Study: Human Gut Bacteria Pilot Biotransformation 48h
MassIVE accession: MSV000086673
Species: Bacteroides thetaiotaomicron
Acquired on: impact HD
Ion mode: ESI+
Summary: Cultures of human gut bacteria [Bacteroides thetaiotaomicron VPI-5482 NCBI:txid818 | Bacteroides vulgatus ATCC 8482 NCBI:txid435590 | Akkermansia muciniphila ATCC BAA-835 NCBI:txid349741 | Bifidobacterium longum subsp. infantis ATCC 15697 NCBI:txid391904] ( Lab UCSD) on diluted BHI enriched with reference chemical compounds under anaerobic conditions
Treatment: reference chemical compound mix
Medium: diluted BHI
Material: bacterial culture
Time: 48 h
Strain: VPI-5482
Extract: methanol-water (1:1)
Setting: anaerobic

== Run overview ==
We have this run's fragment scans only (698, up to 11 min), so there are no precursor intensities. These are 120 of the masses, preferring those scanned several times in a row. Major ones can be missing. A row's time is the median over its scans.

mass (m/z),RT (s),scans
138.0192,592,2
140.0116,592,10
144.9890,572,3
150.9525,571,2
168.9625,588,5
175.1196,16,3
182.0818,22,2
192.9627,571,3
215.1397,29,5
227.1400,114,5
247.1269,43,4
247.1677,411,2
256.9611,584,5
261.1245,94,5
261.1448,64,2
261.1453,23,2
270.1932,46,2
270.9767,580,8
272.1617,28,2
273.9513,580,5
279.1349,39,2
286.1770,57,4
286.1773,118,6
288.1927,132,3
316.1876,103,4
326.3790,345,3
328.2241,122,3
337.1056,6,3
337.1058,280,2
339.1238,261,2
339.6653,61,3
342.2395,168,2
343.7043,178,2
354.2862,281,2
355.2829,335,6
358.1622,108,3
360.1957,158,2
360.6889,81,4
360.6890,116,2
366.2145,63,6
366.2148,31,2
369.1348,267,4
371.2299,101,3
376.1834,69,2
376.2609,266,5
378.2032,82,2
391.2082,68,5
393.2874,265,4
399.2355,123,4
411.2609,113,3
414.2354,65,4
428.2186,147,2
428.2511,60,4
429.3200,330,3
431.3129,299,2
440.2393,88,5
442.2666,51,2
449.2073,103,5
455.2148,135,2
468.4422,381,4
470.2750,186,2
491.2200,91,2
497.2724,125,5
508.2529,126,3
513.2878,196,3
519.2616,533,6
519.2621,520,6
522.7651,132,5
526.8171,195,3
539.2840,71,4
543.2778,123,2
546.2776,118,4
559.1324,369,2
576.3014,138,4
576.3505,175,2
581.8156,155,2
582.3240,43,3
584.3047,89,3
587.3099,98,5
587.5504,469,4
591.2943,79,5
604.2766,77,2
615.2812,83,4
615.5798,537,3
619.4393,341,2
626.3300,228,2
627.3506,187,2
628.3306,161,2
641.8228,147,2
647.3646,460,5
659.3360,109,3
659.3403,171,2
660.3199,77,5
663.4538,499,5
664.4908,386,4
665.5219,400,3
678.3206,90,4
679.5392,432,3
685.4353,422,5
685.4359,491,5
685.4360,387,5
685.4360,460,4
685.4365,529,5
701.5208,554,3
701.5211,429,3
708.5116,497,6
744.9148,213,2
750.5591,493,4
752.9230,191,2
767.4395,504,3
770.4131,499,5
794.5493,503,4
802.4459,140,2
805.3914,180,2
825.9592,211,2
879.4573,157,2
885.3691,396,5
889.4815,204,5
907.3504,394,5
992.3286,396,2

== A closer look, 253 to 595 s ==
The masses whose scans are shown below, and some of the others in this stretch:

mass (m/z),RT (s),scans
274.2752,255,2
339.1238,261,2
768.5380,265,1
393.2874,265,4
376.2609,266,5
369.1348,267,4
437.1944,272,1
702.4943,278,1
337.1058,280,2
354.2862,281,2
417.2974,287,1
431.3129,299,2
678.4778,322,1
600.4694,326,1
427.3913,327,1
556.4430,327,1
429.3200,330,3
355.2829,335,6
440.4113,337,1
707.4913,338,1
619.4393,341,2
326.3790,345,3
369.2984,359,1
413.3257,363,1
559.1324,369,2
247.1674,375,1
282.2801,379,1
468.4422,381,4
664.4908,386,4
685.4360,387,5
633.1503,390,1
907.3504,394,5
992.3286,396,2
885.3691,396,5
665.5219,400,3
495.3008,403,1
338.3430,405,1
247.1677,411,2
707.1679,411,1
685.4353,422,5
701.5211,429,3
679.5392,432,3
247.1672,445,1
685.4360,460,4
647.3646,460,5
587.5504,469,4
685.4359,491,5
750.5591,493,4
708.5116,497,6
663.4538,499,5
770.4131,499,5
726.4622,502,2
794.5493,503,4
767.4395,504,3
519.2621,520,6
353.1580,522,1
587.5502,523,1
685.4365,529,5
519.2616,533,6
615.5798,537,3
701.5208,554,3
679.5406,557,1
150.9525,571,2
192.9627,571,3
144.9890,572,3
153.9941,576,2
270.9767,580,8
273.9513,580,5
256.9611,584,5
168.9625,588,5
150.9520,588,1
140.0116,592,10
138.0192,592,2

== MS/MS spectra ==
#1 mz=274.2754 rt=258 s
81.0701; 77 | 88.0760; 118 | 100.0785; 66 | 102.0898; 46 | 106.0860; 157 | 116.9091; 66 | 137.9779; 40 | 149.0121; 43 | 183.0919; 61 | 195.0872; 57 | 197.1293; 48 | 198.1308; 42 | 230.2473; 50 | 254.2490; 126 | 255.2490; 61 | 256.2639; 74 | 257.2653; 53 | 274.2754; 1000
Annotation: Ion formula C16H36NO2+; adduct and structure open.

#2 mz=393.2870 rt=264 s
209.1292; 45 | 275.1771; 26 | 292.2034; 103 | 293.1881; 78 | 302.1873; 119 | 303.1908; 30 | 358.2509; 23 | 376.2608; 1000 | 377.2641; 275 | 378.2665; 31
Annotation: [M+NH4]+ of C21H33N3O3; best candidate, uncertain: CC(C)(C)C(=O)Nc1cc(NC(=O)C(C)(C)C)cc(NC(=O)C(C)(C)C)c1. Likely class: Benzene and substituted derivatives.
Chance of each structure for C21H33N3O3 [M+NH4]+: CC(C)(C)C(=O)Nc1cc(NC(=O)C(C)(C)C)cc(NC(=O)C(C)(C)C)c1, p=67%; N-[3,5-bis(2-methylbutanoylamino)phenyl]-2-methylbutanamide, CCC(C)C(=O)Nc1cc(NC(=O)C(C)CC)cc(NC(=O)C(C)CC)c1, p=5%; other, p=28%
Peak formulas, by exact mass: 209.1292 C11H17N2O2+; 292.2034 C16H26N3O2+; 293.1881 C16H25N2O3+; 376.2608 C21H34N3O3+

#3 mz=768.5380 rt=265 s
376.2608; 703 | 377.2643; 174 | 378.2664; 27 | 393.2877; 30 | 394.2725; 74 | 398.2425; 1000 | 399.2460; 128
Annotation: Comes out with scan 2, and the two masses fit one molecule, C21H33N3O3, as [M+NH4]+ there and [2M+NH4]+ here. So this ion is probably C42H70N7O6+.
Peak formulas, by exact mass: 376.2608 C21H34N3O3+; 398.2425 C18H32N5O5+

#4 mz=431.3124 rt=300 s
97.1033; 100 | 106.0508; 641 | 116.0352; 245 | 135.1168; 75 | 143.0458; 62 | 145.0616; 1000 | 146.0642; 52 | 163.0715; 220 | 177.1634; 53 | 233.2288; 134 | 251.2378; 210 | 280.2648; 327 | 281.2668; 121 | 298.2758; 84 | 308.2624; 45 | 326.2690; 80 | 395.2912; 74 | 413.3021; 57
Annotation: Tentatively N-3-hydroxy-13-methyl-hexadecanoyl glycyl-serine, CC(C)CCCCCCCCCCCC(O)CC(=O)NCC(=O)NC(CO)C(=O)O or a related isomer (C22H42N2O6, [M+H]+). Likely class: Carboxylic acids and derivatives.
Peak formulas, by exact mass: 106.0508 C3H8NO3+; 116.0352 C4H6NO3+; 135.1168 C10H15+; 143.0458 C5H7N2O3+; 145.0616 C5H9N2O3+; 163.0715 C5H11N2O4+; 233.2288 C17H29+; 251.2378 C17H31O+; 280.2648 C18H34NO+; 298.2758 C18H36NO2+; 395.2912 C22H39N2O4+; 413.3021 C22H41N2O5+

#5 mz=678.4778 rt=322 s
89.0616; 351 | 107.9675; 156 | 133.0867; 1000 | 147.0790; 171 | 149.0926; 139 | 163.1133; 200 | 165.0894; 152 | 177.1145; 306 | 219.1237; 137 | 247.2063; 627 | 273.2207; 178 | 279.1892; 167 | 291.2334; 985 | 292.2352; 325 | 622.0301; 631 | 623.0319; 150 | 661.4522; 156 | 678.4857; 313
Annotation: Likely formula C35H64O11 ([M+NH4]+, ion C35H68NO11+). A better scan would help confirm this.
Chance of each structure for C35H64O11 [M+NH4]+: CCCCCCCCCc1ccc(OCCOCCOCCOCCOCCOCCOCCOCCOCCOCCO)cc1, p=33%; CCCCCCCCCc1ccccc1OCCOCCOCCOCCOCCOCCOCCOCCOCCOCCO, p=8%; other, p=59%
Peak formulas, by exact mass: 133.0867 C6H13O3+; 163.1133 C11H15O+; 219.1237 C10H19O5+; 247.2063 C17H27O+; 291.2334 C19H31O2+; 678.4857 C35H68NO11+ precursor

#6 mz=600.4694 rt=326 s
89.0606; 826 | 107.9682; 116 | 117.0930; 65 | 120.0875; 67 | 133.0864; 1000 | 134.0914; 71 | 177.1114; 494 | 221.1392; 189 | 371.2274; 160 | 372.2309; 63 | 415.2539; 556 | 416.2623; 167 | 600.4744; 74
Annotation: Tentatively Polidocanol, CCCCCCCCCCCCOCCOCCOCCOCCOCCOCCOCCOCCOCCO or a related isomer (C30H62O10, [M+NH4]+). This spectrum alone may not be enough to confirm it.
Peak formulas, by exact mass: 89.0606 C4H9O2+; 133.0864 C6H13O3+; 221.1392 C10H21O5+; 600.4744 C30H66NO10+ precursor

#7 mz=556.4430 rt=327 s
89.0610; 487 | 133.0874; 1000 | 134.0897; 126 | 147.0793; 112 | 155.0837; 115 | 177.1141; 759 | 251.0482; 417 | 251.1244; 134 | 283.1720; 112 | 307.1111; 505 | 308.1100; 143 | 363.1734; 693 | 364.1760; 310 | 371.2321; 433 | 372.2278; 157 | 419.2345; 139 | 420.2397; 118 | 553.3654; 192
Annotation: Tentatively Octaethylene glycol monododecyl ether, CCCCCCCCCCCCOCCOCCOCCOCCOCCOCCOCCOCCO or a related isomer (C28H58O9, [M+NH4]+). Much of the strong signal is not assigned to this ion.

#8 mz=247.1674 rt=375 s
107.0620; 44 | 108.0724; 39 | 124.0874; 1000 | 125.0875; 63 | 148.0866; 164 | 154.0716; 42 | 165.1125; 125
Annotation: Ion formula probably C12H19N6+. A better scan would help confirm this.
Peak formulas, by exact mass: 124.0874 C6H10N3+

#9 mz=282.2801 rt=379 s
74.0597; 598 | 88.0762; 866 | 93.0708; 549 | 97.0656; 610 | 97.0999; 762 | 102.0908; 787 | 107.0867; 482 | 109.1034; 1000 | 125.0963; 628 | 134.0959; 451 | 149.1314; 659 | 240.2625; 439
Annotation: Ion formula C18H36NO+; adduct and structure open.

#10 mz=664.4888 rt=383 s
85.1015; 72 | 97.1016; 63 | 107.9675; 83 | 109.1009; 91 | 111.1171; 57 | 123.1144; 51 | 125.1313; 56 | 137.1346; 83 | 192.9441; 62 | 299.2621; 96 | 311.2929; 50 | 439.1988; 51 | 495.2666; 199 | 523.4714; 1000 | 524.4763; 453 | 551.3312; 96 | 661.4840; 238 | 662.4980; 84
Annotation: Mass differences fit C2H8NO4P to 523.4714. By mass alone: 111.1171 C8H15+, 97.1016 C7H13+, 85.1015 C6H13+.

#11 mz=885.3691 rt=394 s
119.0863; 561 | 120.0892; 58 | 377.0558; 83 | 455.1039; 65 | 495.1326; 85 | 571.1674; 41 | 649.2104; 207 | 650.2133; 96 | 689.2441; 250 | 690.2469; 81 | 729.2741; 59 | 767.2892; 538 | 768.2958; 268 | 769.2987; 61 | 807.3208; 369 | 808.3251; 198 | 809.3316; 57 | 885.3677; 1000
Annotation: Mass differences fit C6H6 to 807.3208. By mass alone: 119.0863 C9H11+.

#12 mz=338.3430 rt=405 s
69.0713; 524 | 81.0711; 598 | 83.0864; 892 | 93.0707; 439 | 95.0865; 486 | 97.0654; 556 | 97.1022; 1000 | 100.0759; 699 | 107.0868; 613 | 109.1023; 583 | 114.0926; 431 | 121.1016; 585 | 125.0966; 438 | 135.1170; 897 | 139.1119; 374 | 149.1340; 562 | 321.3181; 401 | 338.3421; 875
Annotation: Likely formula C22H43NO ([M+H]+, ion C22H44NO+). Likely class: Fatty Acyls.
Peak formulas, by exact mass: 81.0711 C6H9+; 83.0864 C6H11+; 93.0707 C7H9+; 95.0865 C7H11+; 97.0654 C6H9O+; 97.1022 C7H13+; 100.0759 C5H10NO+; 107.0868 C8H11+; 109.1023 C8H13+; 114.0926 C6H12NO+; 121.1016 C9H13+; 125.0966 C8H13O+; 135.1170 C10H15+; 139.1119 C9H15O+; 149.1340 C11H17+; 321.3181 C22H41O+; 338.3421 C22H44NO+ precursor

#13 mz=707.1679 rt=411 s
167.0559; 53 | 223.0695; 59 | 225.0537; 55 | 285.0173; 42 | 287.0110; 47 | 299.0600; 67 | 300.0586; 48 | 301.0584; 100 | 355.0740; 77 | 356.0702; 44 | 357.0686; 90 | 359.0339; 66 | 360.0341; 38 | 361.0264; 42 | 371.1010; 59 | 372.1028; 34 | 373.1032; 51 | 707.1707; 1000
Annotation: Tentative formulas, best first: C22H36N4O20P+, score 0.22.

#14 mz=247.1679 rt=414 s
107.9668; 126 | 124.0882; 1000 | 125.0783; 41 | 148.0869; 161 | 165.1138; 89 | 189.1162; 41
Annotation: Ion formula probably C12H19N6+.
Peak formulas, by exact mass: 124.0882 C6H10N3+; 148.0869 C8H10N3+; 165.1138 C8H13N4+

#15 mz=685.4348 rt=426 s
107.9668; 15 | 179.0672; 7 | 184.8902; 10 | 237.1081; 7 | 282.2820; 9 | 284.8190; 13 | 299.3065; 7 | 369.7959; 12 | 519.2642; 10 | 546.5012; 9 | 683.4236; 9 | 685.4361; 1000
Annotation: Likely siloxane background ion. A better scan would help confirm this.

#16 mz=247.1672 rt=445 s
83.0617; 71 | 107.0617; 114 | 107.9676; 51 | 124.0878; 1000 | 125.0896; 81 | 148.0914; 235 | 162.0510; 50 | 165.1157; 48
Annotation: Ion formula probably C12H19N6+.
Peak formulas, by exact mass: 83.0617 C4H7N2+; 107.0617 C6H7N2+; 124.0878 C6H10N3+

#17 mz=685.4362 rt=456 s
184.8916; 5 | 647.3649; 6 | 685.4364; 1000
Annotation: Likely siloxane background ion. A better scan would help confirm this.

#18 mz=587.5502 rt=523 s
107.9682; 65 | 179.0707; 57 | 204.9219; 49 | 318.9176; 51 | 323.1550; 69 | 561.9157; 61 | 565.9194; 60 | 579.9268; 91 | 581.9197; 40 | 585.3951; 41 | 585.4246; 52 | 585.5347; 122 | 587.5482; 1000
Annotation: Likely inorganic or metal-containing ion.

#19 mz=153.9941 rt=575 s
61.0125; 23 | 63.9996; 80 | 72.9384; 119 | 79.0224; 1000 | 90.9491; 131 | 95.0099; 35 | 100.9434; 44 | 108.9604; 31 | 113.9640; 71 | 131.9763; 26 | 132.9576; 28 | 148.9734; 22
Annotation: Likely inorganic or metal-containing ion.

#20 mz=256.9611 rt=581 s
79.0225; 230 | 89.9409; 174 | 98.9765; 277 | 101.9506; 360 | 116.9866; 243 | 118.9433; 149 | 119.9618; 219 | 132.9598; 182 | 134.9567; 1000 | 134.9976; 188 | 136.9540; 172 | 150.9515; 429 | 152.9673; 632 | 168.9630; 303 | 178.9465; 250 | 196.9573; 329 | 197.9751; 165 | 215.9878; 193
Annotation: Likely inorganic or metal-containing ion.

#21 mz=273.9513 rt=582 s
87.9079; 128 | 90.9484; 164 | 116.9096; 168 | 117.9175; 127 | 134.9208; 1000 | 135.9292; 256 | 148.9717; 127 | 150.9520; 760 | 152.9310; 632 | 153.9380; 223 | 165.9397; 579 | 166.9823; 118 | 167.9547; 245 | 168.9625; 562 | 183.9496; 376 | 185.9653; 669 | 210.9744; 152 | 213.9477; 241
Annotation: Likely inorganic or metal-containing ion.

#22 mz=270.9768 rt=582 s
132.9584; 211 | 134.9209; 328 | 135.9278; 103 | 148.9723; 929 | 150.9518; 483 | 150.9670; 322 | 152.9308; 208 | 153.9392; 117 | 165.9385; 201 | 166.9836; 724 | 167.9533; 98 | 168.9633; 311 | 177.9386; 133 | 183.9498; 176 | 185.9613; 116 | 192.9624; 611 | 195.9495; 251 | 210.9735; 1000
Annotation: Likely inorganic or metal-containing ion.

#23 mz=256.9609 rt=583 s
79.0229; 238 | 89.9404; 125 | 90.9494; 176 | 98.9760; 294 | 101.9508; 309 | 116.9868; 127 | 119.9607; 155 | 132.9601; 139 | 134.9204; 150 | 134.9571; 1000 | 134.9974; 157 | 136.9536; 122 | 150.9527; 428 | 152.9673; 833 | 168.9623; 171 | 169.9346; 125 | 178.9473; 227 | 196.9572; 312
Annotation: Likely inorganic or metal-containing ion.

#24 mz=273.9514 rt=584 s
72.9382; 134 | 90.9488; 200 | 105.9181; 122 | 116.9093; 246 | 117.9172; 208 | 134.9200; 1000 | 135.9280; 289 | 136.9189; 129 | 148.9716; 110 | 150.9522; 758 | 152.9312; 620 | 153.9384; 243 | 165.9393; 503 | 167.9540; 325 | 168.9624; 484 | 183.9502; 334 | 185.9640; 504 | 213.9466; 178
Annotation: Likely inorganic or metal-containing ion.

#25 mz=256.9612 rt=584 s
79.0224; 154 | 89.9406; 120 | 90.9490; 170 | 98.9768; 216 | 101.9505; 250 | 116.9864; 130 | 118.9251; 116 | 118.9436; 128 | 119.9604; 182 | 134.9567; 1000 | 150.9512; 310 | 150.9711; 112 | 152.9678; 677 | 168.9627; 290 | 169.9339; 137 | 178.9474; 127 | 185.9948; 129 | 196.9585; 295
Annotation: Likely inorganic or metal-containing ion.

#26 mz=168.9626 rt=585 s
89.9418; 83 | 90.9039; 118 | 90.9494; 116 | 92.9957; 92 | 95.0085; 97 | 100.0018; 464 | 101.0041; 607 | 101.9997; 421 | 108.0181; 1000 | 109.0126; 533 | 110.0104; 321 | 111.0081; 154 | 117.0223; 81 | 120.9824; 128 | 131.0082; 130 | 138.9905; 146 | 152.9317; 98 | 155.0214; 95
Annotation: No annotation.

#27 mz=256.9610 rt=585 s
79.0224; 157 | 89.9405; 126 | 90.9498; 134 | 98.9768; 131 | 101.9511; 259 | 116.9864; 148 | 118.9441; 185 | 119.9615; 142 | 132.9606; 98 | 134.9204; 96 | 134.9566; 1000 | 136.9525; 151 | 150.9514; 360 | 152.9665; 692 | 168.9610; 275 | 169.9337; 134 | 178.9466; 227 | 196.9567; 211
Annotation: Likely inorganic or metal-containing ion.

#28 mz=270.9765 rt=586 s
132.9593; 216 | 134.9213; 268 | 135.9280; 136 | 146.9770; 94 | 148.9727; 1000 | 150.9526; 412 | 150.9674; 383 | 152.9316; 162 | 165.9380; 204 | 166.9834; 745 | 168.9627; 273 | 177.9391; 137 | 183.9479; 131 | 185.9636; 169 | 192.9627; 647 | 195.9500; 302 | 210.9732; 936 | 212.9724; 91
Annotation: Likely inorganic or metal-containing ion.

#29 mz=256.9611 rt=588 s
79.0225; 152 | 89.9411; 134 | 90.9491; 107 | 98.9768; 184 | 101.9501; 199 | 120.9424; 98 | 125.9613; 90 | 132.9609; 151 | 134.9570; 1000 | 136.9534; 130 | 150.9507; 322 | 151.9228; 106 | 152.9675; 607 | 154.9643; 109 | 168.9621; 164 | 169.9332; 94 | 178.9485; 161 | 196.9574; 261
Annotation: Likely inorganic or metal-containing ion.

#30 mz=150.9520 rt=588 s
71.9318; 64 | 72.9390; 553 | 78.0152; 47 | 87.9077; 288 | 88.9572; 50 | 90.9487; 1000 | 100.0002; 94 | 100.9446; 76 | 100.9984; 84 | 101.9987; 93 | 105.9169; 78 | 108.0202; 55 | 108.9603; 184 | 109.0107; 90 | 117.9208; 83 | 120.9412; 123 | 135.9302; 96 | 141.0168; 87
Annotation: Likely inorganic or metal-containing ion.

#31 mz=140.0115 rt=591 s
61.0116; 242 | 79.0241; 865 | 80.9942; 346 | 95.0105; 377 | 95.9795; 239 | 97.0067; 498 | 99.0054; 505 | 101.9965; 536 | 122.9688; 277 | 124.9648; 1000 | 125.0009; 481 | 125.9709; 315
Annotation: Ion formula probably C2H7NO4P+. Much of the strong signal is not assigned to this ion.

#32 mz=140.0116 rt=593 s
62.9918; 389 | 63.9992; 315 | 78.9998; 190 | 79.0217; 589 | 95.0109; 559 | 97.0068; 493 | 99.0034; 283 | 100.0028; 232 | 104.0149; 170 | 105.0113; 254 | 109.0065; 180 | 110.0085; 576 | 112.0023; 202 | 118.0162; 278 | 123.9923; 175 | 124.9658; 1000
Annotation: Mass differences fit HNCO to 97.0068.

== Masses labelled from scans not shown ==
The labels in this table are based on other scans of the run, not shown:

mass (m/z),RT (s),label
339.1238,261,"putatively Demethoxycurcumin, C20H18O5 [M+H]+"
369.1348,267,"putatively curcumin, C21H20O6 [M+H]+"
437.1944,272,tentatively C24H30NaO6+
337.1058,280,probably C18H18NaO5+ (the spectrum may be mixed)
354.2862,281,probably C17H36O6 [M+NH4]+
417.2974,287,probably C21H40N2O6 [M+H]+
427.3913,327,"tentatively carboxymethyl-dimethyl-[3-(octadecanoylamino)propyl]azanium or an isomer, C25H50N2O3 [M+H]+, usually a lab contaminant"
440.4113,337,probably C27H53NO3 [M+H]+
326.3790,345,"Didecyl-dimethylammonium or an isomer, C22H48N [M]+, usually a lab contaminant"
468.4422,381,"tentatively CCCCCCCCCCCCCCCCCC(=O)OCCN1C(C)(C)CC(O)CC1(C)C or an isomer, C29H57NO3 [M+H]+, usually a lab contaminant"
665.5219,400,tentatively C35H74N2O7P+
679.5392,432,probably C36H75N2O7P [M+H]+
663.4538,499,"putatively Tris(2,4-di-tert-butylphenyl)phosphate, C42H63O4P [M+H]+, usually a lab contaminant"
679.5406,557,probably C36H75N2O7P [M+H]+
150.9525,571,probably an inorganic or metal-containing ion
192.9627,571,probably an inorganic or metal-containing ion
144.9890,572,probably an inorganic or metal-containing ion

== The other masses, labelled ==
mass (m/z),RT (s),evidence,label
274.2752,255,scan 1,probably C16H36NO2+
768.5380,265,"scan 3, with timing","probably [2M+NH4]+ of the molecule that gives 393.2874 (C21H33N3O3), usually a lab contaminant"
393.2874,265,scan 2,"tentatively CC(C)(C)C(=O)Nc1cc(NC(=O)C(C)(C)C)cc(NC(=O)C(C)(C)C)c1, C21H33N3O3 [M+NH4]+, usually a lab contaminant"
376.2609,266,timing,"probably [M+H]+ of the molecule that gives 393.2874 (C21H33N3O3), usually a lab contaminant"
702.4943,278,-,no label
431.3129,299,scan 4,"tentatively N-3-hydroxy-13-methyl-hexadecanoyl glycyl-serine or an isomer, C22H42N2O6 [M+H]+"
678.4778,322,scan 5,probably C35H64O11 [M+NH4]+
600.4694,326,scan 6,"tentatively Polidocanol or an isomer, C30H62O10 [M+NH4]+, usually a lab contaminant"
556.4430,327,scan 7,"tentatively Octaethylene glycol monododecyl ether or an isomer, C28H58O9 [M+NH4]+ (the spectrum may be mixed), usually a lab contaminant"
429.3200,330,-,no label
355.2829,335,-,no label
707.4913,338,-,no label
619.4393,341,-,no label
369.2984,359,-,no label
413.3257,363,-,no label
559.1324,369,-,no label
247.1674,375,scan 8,tentatively C12H19N6+
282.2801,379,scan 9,probably C18H36NO+
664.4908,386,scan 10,no label
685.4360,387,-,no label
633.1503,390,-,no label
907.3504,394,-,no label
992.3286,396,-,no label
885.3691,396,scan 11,no label
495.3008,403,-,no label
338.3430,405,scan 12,probably C22H43NO [M+H]+
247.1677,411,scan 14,tentatively C12H19N6+
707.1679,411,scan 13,no label
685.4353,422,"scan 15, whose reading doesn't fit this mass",no label
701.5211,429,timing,probably [M+Na]+ of the molecule that gives 679.5392 (C36H75N2O7P)
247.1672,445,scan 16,tentatively C12H19N6+
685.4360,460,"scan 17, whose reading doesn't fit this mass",no label
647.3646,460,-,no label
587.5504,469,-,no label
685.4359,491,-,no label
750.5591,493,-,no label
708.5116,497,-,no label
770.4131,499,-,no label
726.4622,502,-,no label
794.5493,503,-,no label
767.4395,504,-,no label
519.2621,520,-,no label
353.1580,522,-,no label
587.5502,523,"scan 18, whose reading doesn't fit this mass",no label
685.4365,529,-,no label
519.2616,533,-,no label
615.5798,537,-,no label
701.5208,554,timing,probably [M+Na]+ of the molecule that gives 679.5406 (C36H75N2O7P)
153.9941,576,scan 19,probably an inorganic or metal-containing ion
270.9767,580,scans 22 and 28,probably an inorganic or metal-containing ion
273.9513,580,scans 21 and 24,probably an inorganic or metal-containing ion
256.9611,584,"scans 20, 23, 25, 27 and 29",probably an inorganic or metal-containing ion
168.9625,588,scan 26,no label
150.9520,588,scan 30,probably an inorganic or metal-containing ion
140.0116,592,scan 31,tentatively C2H7NO4P+ (the spectrum may be mixed)
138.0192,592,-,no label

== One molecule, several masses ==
- At 265 s, 3 masses probably come from one molecule, tentatively CC(C)(C)C(=O)Nc1cc(NC(=O)C(C)(C)C)cc(NC(=O)C(C)(C)C)c1 (C21H33N3O3), usually a lab contaminant: 393.2874 [M+NH4]+, 376.2609 [M+H]+ and 768.5380 [2M+NH4]+.
- At 432 s, 2 masses probably come from one molecule, C36H75N2O7P: 679.5392 [M+H]+ and 701.5211 [M+Na]+.
- At 557 s, 2 masses probably come from one molecule, C36H75N2O7P: 679.5406 [M+H]+ and 701.5208 [M+Na]+.